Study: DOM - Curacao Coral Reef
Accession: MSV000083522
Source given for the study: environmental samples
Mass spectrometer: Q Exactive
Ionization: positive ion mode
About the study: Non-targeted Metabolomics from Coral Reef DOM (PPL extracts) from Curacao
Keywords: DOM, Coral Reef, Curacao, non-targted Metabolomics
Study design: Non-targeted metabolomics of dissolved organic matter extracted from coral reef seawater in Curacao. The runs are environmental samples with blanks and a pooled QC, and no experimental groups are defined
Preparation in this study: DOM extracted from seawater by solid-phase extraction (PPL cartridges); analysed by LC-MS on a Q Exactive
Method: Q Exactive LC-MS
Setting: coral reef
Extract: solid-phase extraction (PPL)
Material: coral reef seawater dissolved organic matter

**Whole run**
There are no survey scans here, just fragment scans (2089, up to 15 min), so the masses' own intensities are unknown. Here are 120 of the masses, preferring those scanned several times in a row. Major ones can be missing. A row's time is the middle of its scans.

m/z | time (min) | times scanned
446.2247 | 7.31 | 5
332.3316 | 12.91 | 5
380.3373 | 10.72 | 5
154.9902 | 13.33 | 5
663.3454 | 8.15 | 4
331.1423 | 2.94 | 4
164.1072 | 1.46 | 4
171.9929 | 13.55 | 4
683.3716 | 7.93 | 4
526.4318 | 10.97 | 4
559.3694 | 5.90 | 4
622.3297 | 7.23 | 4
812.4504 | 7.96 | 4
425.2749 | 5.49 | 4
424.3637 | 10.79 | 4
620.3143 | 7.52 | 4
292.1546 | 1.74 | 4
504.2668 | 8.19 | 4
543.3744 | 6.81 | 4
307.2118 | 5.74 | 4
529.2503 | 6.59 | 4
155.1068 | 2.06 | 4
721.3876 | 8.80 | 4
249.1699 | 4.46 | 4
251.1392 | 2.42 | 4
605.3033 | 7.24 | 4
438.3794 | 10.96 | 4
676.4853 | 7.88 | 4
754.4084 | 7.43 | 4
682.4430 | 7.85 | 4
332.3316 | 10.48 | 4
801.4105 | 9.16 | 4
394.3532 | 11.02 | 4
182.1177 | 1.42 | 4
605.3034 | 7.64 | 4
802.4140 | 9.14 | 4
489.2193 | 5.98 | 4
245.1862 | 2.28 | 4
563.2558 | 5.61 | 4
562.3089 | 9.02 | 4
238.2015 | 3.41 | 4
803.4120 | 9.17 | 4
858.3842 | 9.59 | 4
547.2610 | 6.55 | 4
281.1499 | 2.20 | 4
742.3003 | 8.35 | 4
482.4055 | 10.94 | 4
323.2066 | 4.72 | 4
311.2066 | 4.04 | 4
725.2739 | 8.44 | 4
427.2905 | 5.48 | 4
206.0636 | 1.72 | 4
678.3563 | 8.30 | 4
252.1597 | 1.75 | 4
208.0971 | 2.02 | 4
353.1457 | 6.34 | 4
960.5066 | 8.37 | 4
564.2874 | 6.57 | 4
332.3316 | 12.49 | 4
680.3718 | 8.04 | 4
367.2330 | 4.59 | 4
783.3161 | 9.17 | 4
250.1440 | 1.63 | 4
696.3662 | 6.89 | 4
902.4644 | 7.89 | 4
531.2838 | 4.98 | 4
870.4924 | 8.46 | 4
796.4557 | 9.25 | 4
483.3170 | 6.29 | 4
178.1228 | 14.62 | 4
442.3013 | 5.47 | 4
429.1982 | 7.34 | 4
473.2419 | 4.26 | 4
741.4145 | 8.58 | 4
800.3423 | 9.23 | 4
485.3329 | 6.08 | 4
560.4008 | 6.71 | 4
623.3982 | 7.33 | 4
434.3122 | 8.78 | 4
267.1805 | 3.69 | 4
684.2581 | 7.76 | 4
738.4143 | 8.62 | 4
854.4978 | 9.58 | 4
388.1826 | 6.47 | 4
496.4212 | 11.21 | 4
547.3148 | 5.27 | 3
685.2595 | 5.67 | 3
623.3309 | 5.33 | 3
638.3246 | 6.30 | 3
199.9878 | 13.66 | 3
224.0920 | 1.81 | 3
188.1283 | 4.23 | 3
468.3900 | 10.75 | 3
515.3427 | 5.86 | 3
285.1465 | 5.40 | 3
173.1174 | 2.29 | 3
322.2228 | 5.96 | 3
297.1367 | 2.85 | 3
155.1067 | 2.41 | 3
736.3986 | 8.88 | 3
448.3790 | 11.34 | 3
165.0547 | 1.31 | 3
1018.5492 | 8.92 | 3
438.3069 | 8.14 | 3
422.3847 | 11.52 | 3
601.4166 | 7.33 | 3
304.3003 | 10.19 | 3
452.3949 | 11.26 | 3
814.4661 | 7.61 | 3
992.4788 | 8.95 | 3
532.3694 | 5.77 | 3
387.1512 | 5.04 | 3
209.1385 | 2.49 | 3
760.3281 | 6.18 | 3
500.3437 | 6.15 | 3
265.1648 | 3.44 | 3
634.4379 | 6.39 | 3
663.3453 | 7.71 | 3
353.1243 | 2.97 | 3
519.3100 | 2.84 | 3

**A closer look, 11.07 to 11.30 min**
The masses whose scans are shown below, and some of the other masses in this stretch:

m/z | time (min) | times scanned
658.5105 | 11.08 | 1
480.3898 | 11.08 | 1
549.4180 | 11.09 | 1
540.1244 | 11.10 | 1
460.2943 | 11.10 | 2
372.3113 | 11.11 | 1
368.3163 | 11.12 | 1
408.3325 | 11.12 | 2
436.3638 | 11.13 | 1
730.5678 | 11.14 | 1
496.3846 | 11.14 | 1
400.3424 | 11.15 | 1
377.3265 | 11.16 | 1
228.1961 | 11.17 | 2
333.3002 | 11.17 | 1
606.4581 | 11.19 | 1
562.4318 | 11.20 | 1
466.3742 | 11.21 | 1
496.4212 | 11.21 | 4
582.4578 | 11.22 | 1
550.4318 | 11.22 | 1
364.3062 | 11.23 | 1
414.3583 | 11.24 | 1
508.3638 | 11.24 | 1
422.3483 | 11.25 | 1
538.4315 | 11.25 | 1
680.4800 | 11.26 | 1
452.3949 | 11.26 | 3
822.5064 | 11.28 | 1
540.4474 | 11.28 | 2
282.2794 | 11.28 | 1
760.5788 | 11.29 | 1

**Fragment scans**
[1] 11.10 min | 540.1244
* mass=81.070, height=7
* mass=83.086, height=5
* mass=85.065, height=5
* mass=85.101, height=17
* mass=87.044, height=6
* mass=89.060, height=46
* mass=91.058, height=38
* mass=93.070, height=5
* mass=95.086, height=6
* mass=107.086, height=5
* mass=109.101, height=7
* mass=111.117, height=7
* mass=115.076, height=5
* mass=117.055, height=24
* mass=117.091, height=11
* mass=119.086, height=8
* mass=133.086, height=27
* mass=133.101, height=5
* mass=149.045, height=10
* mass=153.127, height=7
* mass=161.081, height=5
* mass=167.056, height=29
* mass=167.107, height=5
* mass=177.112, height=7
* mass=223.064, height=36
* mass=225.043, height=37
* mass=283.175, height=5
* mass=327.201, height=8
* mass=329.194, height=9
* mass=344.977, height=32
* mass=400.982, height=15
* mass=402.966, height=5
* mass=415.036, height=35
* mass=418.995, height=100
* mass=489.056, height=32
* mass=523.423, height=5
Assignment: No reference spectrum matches. No formula scored well. Small ions: 153.127 C10H17O+, 133.101 C10H13+, 133.086 C6H13O3+, 119.086 C9H11+, 117.091 C6H13O2+, 117.055 C5H9O3+, 115.076 C6H11O2+, 111.117 C8H15+, 109.101 C8H13+, 95.086 C7H11+, 89.060 C4H9O2+, 87.044 C4H7O2+, 85.101 C6H13+, 85.065 C5H9O+, 81.070 C6H9+.

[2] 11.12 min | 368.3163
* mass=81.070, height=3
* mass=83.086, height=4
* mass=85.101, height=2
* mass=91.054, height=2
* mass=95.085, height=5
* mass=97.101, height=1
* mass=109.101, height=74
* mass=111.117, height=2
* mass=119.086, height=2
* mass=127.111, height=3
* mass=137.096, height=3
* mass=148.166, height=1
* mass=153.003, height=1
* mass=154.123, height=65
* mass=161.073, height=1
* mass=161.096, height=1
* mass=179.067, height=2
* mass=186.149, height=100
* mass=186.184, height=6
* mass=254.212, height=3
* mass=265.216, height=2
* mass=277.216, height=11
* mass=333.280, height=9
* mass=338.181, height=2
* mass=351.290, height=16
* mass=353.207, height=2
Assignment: C22H42NO3+; most likely C22H41NO3 as [M+H]+. No structure assigned.
Peaks: m/z 95.085 C7H11+; m/z 109.101 C8H13+; m/z 154.123 C9H16NO+; m/z 186.149 C10H20NO2+; m/z 333.280 C22H37O2+ (H2O + NH3 lost); m/z 351.290 C22H39O3+ (NH3 lost)

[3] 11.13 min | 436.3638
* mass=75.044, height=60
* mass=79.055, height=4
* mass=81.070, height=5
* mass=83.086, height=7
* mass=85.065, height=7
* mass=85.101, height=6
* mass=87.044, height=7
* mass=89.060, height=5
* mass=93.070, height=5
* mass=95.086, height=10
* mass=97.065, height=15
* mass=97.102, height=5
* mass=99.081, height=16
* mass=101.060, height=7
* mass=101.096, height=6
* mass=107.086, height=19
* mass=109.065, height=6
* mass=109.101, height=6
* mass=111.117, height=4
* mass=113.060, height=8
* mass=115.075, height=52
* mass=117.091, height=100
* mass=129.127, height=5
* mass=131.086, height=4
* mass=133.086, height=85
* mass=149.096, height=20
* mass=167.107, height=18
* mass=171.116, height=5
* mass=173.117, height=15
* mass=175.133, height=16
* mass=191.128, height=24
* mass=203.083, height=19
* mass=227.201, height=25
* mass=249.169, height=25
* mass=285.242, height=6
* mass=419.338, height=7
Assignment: C23H50NO6+; most likely C23H46O6 as [M+NH4]+. No structure assigned.
Peaks: m/z 75.044 C3H7O2+; m/z 79.055 C6H7+; m/z 81.070 C6H9+; m/z 83.086 C6H11+; m/z 85.065 C5H9O+; m/z 85.101 C6H13+; m/z 87.044 C4H7O2+; m/z 93.070 C7H9+; m/z 95.086 C7H11+; m/z 97.065 C6H9O+; m/z 97.102 C7H13+; m/z 99.081 C6H11O+; m/z 101.060 C5H9O2+; m/z 101.096 C6H13O+; m/z 107.086 C8H11+; m/z 109.065 C7H9O+; m/z 109.101 C8H13+; m/z 111.117 C8H15+; m/z 113.060 C6H9O2+; m/z 115.075 C6H11O2+; m/z 117.091 C6H13O2+; m/z 129.127 C8H17O+; m/z 131.086 C10H11+; m/z 149.096 C10H13O+; m/z 167.107 C10H15O2+; m/z 171.116 C13H15+; m/z 173.117 C9H17O3+; m/z 175.133 C9H19O3+; m/z 191.128 C9H19O4+; m/z 227.201 C14H27O2+; m/z 419.338 C23H47O6+ (NH3 lost)

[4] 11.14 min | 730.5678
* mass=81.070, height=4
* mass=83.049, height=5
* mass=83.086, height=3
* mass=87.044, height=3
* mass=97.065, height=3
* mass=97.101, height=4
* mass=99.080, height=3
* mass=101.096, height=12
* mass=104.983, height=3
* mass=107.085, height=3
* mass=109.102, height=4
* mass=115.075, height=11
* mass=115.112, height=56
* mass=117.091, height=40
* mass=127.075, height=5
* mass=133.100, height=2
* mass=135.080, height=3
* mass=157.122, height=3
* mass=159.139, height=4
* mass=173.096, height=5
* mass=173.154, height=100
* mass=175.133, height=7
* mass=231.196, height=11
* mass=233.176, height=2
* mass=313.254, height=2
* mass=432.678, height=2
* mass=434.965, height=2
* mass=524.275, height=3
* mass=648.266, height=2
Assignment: C37H80NO12+; most likely C37H76O12 as [M+NH4]+. No structure assigned. Class: Organooxygen compounds.
Chance of each structure for C37H76O12 [M+NH4]+: CCCCOCC(C)OCC(C)OCC(C)OCC(C)OCC(C)OCC(C)OCC(C)OCC(C)OCC(C)OCC(C)OCC(C)O: 0.38; CCCCOC(C)COC(C)COC(C)COC(C)COC(C)COC(C)COC(C)COC(C)COC(C)COC(C)COC(C)CO: 0.13; CCCCOCCCOCCCOCCCOCCCOCCCOCCCOCCCOCCCOCCCOCCCOCCCO: 0.03; other: 0.46
Peaks: m/z 81.070 C6H9+; m/z 83.049 C5H7O+; m/z 101.096 C6H13O+; m/z 109.102 C8H13+; m/z 115.075 C6H11O2+; m/z 115.112 C7H15O+; m/z 117.091 C6H13O2+; m/z 127.075 C7H11O2+; m/z 173.096 C12H13O+; m/z 173.154 C10H21O2+; m/z 175.133 C9H19O3+; m/z 231.196 C13H27O3+

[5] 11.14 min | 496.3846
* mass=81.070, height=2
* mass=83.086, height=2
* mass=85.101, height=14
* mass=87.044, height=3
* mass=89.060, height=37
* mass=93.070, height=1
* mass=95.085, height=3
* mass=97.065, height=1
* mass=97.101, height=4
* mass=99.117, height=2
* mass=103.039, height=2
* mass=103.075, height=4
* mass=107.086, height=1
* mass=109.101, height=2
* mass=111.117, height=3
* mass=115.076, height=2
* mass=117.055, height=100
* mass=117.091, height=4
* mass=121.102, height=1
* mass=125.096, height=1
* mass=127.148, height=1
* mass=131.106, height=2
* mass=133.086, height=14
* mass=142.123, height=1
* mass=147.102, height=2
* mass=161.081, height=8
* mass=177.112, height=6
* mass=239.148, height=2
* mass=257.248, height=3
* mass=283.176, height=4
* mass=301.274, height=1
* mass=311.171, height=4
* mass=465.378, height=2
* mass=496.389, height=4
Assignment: Likely CCCCCCCCCCCCOCCOCCOCCOCCOCCOCC(=O)OC or a close isomer (C25H50O8, [M+NH4]+). Class: Carboxylic acids and derivatives.
Peaks: m/z 85.101 C6H13+; m/z 89.060 C4H9O2+; m/z 117.055 C5H9O3+; m/z 117.091 C6H13O2+; m/z 133.086 C6H13O3+; m/z 161.081 C7H13O4+; m/z 177.112 C8H17O4+; m/z 283.176 C12H27O7+; m/z 311.171 C13H27O8+; m/z 496.389 precursor

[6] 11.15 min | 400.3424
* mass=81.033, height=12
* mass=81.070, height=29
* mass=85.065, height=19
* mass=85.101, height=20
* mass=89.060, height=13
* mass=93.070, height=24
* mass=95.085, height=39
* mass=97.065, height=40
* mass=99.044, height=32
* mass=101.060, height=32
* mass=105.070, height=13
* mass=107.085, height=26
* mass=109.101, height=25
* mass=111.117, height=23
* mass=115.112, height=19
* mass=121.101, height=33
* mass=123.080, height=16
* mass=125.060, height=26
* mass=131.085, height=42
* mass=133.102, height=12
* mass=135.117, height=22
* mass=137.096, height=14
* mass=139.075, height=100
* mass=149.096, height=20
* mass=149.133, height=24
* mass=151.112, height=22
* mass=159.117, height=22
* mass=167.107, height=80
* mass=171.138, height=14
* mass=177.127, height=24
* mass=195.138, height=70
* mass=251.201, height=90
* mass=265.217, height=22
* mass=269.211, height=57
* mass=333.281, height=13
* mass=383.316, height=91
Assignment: Composition C23H46NO4+; not identified further.
Peaks: m/z 81.033 C5H5O+; m/z 81.070 C6H9+; m/z 85.065 C5H9O+; m/z 85.101 C6H13+; m/z 93.070 C7H9+; m/z 95.085 C7H11+; m/z 97.065 C6H9O+; m/z 99.044 C5H7O2+; m/z 101.060 C5H9O2+; m/z 105.070 C8H9+; m/z 107.085 C8H11+; m/z 109.101 C8H13+; m/z 111.117 C8H15+; m/z 115.112 C7H15O+; m/z 121.101 C9H13+; m/z 123.080 C8H11O+; m/z 125.060 C7H9O2+; m/z 131.085 C10H11+; m/z 133.102 C10H13+; m/z 135.117 C10H15+; m/z 137.096 C9H13O+; m/z 139.075 C8H11O2+; m/z 149.096 C10H13O+; m/z 149.133 C11H17+; m/z 151.112 C10H15O+; m/z 159.117 C12H15+; m/z 167.107 C10H15O2+; m/z 171.138 C10H19O2+; m/z 177.127 C12H17O+; m/z 195.138 C12H19O2+; m/z 269.211 C16H29O3+; m/z 383.316 C23H43O4+ (NH3 lost)

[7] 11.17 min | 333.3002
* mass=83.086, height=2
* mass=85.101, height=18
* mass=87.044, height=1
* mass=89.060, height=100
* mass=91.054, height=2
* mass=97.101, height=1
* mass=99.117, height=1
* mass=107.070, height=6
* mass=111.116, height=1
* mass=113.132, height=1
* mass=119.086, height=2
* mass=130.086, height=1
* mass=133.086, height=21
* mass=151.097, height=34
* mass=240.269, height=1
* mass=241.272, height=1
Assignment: Tentatively 2-[2-(2-tridecoxyethoxy)ethoxy]ethanol, CCCCCCCCCCCCCOCCOCCOCCO or a related isomer (C19H40O4, [M+H]+). Class: Organooxygen compounds.
Peaks: m/z 85.101 C6H13+; m/z 107.070 C4H11O3+; m/z 151.097 C6H15O4+

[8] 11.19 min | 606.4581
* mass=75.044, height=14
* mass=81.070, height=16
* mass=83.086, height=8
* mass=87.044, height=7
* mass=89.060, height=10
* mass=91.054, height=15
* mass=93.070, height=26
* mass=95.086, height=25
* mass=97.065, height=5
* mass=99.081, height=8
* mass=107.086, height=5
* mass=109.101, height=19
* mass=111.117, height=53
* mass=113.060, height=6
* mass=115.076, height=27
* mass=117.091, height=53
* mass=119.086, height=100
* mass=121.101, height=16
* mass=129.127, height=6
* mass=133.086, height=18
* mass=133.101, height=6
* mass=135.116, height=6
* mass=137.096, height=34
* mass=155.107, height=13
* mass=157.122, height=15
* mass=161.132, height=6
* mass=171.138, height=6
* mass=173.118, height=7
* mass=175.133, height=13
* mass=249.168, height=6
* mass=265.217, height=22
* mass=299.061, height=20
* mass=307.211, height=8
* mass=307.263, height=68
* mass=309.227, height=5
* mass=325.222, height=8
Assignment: C32H64NO9+; most likely C32H60O9 as [M+NH4]+. No structure assigned.
Peaks: m/z 75.044 C3H7O2+; m/z 81.070 C6H9+; m/z 83.086 C6H11+; m/z 87.044 C4H7O2+; m/z 91.054 C7H7+; m/z 93.070 C7H9+; m/z 95.086 C7H11+; m/z 97.065 C6H9O+; m/z 99.081 C6H11O+; m/z 107.086 C8H11+; m/z 109.101 C8H13+; m/z 111.117 C8H15+; m/z 113.060 C6H9O2+; m/z 115.076 C6H11O2+; m/z 117.091 C6H13O2+; m/z 119.086 C9H11+; m/z 121.101 C9H13+; m/z 129.127 C8H17O+; m/z 133.101 C10H13+; m/z 135.116 C10H15+; m/z 137.096 C9H13O+; m/z 155.107 C9H15O2+; m/z 157.122 C9H17O2+; m/z 161.132 C12H17+; m/z 171.138 C10H19O2+; m/z 173.118 C9H17O3+; m/z 175.133 C9H19O3+; m/z 265.217 C17H29O2+; m/z 307.211 C15H31O6+; m/z 307.263 C20H35O2+; m/z 309.227 C15H33O6+; m/z 325.222 C15H33O7+

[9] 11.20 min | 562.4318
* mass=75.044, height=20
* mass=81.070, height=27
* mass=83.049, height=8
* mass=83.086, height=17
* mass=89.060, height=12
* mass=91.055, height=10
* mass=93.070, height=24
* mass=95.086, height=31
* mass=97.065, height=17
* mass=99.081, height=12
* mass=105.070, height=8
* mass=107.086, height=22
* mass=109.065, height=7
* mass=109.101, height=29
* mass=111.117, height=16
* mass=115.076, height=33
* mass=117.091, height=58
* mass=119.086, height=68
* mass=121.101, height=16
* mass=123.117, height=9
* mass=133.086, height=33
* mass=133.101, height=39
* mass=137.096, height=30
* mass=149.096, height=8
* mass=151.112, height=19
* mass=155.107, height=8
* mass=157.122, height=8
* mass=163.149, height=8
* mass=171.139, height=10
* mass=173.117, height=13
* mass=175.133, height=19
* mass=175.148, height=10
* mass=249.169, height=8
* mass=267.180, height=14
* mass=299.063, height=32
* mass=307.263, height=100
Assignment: Composition C28H61NNaO8+; not identified further. This ion alone may not settle the call.
Peaks: m/z 75.044 C3H7O2+; m/z 81.070 C6H9+; m/z 83.049 C5H7O+; m/z 83.086 C6H11+; m/z 91.055 C7H7+; m/z 93.070 C7H9+; m/z 95.086 C7H11+; m/z 97.065 C6H9O+; m/z 99.081 C6H11O+; m/z 105.070 C8H9+; m/z 107.086 C8H11+; m/z 109.065 C7H9O+; m/z 109.101 C8H13+; m/z 111.117 C8H15+; m/z 115.076 C6H11O2+; m/z 117.091 C6H13O2+; m/z 119.086 C9H11+; m/z 121.101 C9H13+; m/z 123.117 C9H15+; m/z 133.101 C10H13+; m/z 137.096 C9H13O+; m/z 149.096 C10H13O+; m/z 151.112 C10H15O+; m/z 155.107 C9H15O2+; m/z 157.122 C9H17O2+; m/z 163.149 C12H19+; m/z 173.117 C9H17O3+; m/z 175.133 C9H19O3+; m/z 175.148 C13H19+; m/z 249.169 C12H25O5+; m/z 267.180 C12H27O6+; m/z 307.263 C20H35O2+

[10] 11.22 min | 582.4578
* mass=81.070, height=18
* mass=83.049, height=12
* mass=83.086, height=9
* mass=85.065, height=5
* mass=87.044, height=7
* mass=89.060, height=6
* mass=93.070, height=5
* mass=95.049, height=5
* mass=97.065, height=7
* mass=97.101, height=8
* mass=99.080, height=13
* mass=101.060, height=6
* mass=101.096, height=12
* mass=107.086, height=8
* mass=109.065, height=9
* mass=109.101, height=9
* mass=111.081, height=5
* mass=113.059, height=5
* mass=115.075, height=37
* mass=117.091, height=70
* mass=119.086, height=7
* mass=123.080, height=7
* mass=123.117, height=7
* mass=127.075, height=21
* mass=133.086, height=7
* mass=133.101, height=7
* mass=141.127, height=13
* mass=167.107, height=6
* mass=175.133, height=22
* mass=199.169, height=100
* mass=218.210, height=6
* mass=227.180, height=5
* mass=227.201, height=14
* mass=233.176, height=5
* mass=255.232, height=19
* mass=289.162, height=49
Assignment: Ion formula probably C30H64NO9+. This spectrum alone may not be enough to confirm it.
Chance of each structure for C30H60O9 [M+NH4]+: CCCCCCCCCCCCCCCC(=O)OCCOCCOCCOCCOCCOCCOCCO: 0.23; other: 0.77
Peaks: m/z 81.070 C6H9+; m/z 83.049 C5H7O+; m/z 83.086 C6H11+; m/z 85.065 C5H9O+; m/z 87.044 C4H7O2+; m/z 89.060 C4H9O2+; m/z 93.070 C7H9+; m/z 95.049 C6H7O+; m/z 97.065 C6H9O+; m/z 97.101 C7H13+; m/z 99.080 C6H11O+; m/z 101.060 C5H9O2+; m/z 101.096 C6H13O+; m/z 107.086 C8H11+; m/z 109.065 C7H9O+; m/z 109.101 C8H13+; m/z 111.081 C7H11O+; m/z 113.059 C6H9O2+; m/z 115.075 C6H11O2+; m/z 117.091 C6H13O2+; m/z 119.086 C9H11+; m/z 123.080 C8H11O+; m/z 123.117 C9H15+; m/z 127.075 C7H11O2+; m/z 133.086 C6H13O3+; m/z 133.101 C10H13+; m/z 141.127 C9H17O+; m/z 167.107 C10H15O2+; m/z 175.133 C9H19O3+; m/z 199.169 C12H23O2+; m/z 227.180 C17H23+; m/z 227.201 C14H27O2+; m/z 255.232 C16H31O2+

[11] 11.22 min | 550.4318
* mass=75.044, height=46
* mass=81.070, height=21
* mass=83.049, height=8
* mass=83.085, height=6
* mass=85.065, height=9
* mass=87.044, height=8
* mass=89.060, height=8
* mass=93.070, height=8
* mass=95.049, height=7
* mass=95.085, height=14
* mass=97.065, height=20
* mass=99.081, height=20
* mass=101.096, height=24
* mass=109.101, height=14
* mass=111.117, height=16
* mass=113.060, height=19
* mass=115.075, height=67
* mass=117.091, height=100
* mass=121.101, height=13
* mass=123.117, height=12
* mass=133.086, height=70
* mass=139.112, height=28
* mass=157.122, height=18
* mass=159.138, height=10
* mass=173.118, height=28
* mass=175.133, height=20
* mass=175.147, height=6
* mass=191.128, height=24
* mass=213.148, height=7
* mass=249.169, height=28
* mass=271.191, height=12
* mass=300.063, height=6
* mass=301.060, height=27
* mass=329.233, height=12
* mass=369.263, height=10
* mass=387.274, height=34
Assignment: Ion formula probably C29H60NO8+. This ion alone may not settle the call.
Peaks: m/z 75.044 C3H7O2+; m/z 81.070 C6H9+; m/z 83.049 C5H7O+; m/z 83.085 C6H11+; m/z 85.065 C5H9O+; m/z 87.044 C4H7O2+; m/z 93.070 C7H9+; m/z 95.049 C6H7O+; m/z 95.085 C7H11+; m/z 97.065 C6H9O+; m/z 99.081 C6H11O+; m/z 101.096 C6H13O+; m/z 109.101 C8H13+; m/z 111.117 C8H15+; m/z 113.060 C6H9O2+; m/z 115.075 C6H11O2+; m/z 117.091 C6H13O2+; m/z 121.101 C9H13+; m/z 123.117 C9H15+; m/z 139.112 C9H15O+; m/z 157.122 C9H17O2+; m/z 159.138 C9H19O2+; m/z 173.118 C9H17O3+; m/z 175.133 C9H19O3+; m/z 175.147 C13H19+; m/z 191.128 C9H19O4+; m/z 213.148 C12H21O3+; m/z 249.169 C12H25O5+; m/z 271.191 C15H27O4+

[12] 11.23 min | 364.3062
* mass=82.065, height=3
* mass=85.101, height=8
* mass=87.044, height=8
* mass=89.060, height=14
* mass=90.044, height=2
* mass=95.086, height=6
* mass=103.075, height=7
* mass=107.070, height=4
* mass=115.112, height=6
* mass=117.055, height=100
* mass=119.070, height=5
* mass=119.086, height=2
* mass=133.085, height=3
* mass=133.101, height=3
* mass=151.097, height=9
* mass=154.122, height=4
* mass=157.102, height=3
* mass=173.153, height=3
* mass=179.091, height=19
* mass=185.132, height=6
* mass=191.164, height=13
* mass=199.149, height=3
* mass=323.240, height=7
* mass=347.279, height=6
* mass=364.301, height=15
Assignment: Tentatively methyl 2-[2-(2-dodecoxyethoxy)ethoxy]acetate, CCCCCCCCCCCCOCCOCCOCC(=O)OC or a related isomer (C19H38O5, [M+NH4]+).
Peaks: m/z 85.101 C6H13+; m/z 87.044 C4H7O2+; m/z 95.086 C7H11+; m/z 103.075 C5H11O2+; m/z 115.112 C7H15O+; m/z 117.055 C5H9O3+; m/z 119.070 C5H11O3+; m/z 151.097 C6H15O4+; m/z 179.091 C7H15O5+; m/z 185.132 C14H17+; m/z 191.164 C10H23O3+; m/z 347.279 C19H39O5+ (NH3 lost)

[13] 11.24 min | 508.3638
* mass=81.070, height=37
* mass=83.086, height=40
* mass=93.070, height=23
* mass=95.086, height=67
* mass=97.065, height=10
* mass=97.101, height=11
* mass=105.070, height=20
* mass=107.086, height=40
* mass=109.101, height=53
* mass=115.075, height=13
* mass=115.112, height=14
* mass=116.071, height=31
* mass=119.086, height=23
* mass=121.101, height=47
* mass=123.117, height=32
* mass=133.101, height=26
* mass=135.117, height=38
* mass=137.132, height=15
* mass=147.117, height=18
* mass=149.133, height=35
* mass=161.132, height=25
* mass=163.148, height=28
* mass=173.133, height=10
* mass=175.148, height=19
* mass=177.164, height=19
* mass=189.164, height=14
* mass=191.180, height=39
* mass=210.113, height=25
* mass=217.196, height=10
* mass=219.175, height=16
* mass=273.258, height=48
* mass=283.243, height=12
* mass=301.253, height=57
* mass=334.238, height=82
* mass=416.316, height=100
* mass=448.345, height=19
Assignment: Composition C29H50NO6+; not identified further.
Peaks: m/z 81.070 C6H9+; m/z 83.086 C6H11+; m/z 93.070 C7H9+; m/z 95.086 C7H11+; m/z 97.065 C6H9O+; m/z 97.101 C7H13+; m/z 105.070 C8H9+; m/z 107.086 C8H11+; m/z 109.101 C8H13+; m/z 115.075 C6H11O2+; m/z 115.112 C7H15O+; m/z 116.071 C5H10NO2+; m/z 119.086 C9H11+; m/z 121.101 C9H13+; m/z 123.117 C9H15+; m/z 133.101 C10H13+; m/z 135.117 C10H15+; m/z 137.132 C10H17+; m/z 147.117 C11H15+; m/z 149.133 C11H17+; m/z 161.132 C12H17+; m/z 163.148 C12H19+; m/z 173.133 C13H17+; m/z 175.148 C13H19+; m/z 177.164 C13H21+; m/z 189.164 C14H21+; m/z 191.180 C14H23+; m/z 210.113 C11H16NO3+; m/z 217.196 C16H25+; m/z 219.175 C15H23O+; m/z 273.258 C20H33+; m/z 283.243 C21H31+; m/z 301.253 C21H33O+; m/z 334.238 C20H32NO3+; m/z 416.316 C26H42NO3+ (C3H8O3 lost)

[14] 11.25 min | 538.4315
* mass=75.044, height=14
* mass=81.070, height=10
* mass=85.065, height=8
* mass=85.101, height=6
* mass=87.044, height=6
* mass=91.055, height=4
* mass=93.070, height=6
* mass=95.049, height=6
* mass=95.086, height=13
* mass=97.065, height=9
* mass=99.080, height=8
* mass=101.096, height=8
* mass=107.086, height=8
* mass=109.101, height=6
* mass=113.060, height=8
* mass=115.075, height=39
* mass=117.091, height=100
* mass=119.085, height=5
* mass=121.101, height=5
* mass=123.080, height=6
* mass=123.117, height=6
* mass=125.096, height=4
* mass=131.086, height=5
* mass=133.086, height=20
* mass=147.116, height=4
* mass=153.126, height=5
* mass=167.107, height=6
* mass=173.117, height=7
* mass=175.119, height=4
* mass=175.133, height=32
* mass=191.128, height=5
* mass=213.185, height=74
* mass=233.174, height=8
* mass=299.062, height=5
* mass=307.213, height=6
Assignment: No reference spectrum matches. Tentative formulas, best first: C28H60NO8+, score 0.68. The first would be C28H56O8 as [M+NH4]+. Under C28H60NO8+: fragments: 307.213 C15H31O6+, 233.174 C12H25O4+, 213.185 C13H25O2+, 191.128 C9H19O4+, 175.133 C9H19O3+, 173.117 C9H17O3+, 167.107 C10H15O2+, 131.086 C10H11+, 123.117 C9H15+, 123.080 C8H11O+, 121.101 C9H13+, 119.085 C9H11+, 117.091 C6H13O2+, 115.075 C6H11O2+, 113.060 C6H9O2+, 109.101 C8H13+, 107.086 C8H11+, 101.096 C6H13O+, 99.080 C6H11O+, 97.065 C6H9O+, 95.086 C7H11+, 95.049 C6H7O+, 93.070 C7H9+, 87.044 C4H7O2+, 85.101 C6H13+, 85.065 C5H9O+, 81.070 C6H9+, 75.044 C3H7O2+.

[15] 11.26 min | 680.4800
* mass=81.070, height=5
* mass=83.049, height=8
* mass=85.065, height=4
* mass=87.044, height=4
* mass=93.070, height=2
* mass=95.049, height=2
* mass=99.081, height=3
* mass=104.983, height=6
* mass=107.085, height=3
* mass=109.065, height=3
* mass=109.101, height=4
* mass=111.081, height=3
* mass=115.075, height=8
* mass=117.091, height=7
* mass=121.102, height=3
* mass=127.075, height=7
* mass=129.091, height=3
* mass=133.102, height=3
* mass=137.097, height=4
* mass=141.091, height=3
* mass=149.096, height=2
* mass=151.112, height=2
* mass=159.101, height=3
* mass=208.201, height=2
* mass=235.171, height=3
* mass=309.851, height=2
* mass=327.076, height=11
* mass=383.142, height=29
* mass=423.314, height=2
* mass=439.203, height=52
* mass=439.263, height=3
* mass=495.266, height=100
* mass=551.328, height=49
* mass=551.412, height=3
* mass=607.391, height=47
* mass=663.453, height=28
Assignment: Likely Tris(2,4-di-tert-butylphenyl)phosphate, CC(C)(C)c1ccc(OP(=O)(Oc2ccc(C(C)(C)C)cc2C(C)(C)C)Oc2ccc(C(C)(C)C)cc2C(C)(C)C)c(C(C)(C)C)c1 (C42H63O4P, [M+NH4]+). Class: Organic phosphoric acids and derivatives.
Chance of each structure for C42H63O4P [M+NH4]+: Tris(2,4-di-tert-butylphenyl)phosphate, CC(C)(C)c1ccc(OP(=O)(Oc2ccc(C(C)(C)C)cc2C(C)(C)C)Oc2ccc(C(C)(C)C)cc2C(C)(C)C)c(C(C)(C)C)c1: 0.81; other: 0.19
Peaks: m/z 81.070 C6H9+; m/z 83.049 C5H7O+; m/z 383.142 C22H24O4P+; m/z 439.203 C26H32O4P+; m/z 495.266 C30H40O4P+; m/z 551.328 C34H48O4P+; m/z 607.391 C38H56O4P+ (C4H11N lost); m/z 663.453 C42H64O4P+ (NH3 lost)

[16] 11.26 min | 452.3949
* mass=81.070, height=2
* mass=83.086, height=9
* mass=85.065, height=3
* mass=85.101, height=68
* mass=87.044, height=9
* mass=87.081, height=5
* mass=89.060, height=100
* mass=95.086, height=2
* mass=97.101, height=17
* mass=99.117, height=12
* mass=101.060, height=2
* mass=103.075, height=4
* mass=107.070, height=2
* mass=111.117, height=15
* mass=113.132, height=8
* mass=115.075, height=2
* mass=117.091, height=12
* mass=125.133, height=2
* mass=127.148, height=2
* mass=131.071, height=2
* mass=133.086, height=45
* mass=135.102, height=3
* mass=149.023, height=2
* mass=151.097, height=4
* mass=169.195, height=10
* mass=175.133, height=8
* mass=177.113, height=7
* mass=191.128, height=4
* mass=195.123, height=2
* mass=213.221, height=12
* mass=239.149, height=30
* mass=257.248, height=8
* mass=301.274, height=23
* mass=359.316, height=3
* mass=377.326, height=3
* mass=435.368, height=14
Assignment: Tentatively CCCCCCCCCCCCCCOCCOCCOCCOCCOCCO or a related isomer (C24H50O6, [M+NH4]+). Class: Organooxygen compounds.
Peaks: m/z 83.086 C6H11+; m/z 85.101 C6H13+; m/z 87.044 C4H7O2+; m/z 87.081 C5H11O+; m/z 97.101 C7H13+; m/z 99.117 C7H15+; m/z 111.117 C8H15+; m/z 113.132 C8H17+; m/z 117.091 C6H13O2+; m/z 169.195 C12H25+; m/z 175.133 C9H19O3+; m/z 213.221 C14H29O+; m/z 239.149 C10H23O6+; m/z 435.368 C24H51O6+ (NH3 lost)

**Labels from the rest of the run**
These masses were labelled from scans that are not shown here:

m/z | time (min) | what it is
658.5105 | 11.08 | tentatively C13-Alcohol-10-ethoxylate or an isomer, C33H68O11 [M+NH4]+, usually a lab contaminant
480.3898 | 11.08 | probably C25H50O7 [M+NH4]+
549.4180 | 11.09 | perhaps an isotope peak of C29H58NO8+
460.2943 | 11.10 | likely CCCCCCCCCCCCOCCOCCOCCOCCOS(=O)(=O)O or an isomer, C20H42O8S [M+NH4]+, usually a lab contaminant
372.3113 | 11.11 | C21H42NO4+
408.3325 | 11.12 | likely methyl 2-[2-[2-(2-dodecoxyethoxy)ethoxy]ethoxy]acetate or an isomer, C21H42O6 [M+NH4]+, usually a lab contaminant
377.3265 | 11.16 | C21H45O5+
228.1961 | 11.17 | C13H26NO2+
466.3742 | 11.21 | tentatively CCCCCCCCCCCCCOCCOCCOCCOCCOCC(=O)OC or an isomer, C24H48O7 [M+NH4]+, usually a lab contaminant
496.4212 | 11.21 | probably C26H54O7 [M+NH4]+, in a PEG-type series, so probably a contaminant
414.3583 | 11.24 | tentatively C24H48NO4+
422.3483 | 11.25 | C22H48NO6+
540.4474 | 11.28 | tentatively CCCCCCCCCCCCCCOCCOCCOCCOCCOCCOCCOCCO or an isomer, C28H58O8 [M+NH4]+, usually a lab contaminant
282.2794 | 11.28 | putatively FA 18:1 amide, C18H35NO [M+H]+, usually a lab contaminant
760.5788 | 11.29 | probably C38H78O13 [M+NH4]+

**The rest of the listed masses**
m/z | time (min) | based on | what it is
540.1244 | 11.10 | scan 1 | no label
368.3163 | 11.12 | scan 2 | probably C22H41NO3 [M+H]+
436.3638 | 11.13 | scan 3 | probably C23H46O6 [M+NH4]+
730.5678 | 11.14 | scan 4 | probably C37H76O12 [M+NH4]+
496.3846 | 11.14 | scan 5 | likely CCCCCCCCCCCCOCCOCCOCCOCCOCCOCC(=O)OC or an isomer, C25H50O8 [M+NH4]+, usually a lab contaminant
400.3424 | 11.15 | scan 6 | C23H46NO4+
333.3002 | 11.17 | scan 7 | tentatively 2-[2-(2-tridecoxyethoxy)ethoxy]ethanol or an isomer, C19H40O4 [M+H]+, usually a lab contaminant
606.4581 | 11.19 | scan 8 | probably C32H60O9 [M+NH4]+
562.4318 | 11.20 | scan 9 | probably C28H61NNaO8+
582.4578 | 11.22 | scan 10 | tentatively C30H64NO9+
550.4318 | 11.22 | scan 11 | tentatively C29H60NO8+
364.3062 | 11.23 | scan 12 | tentatively methyl 2-[2-(2-dodecoxyethoxy)ethoxy]acetate or an isomer, C19H38O5 [M+NH4]+, usually a lab contaminant
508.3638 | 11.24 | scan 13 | C29H50NO6+
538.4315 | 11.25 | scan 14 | no label
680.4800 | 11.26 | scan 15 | likely Tris(2,4-di-tert-butylphenyl)phosphate, C42H63O4P [M+NH4]+, usually a lab contaminant
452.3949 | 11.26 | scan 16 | tentatively CCCCCCCCCCCCCCOCCOCCOCCOCCOCCO or an isomer, C24H50O6 [M+NH4]+, usually a lab contaminant
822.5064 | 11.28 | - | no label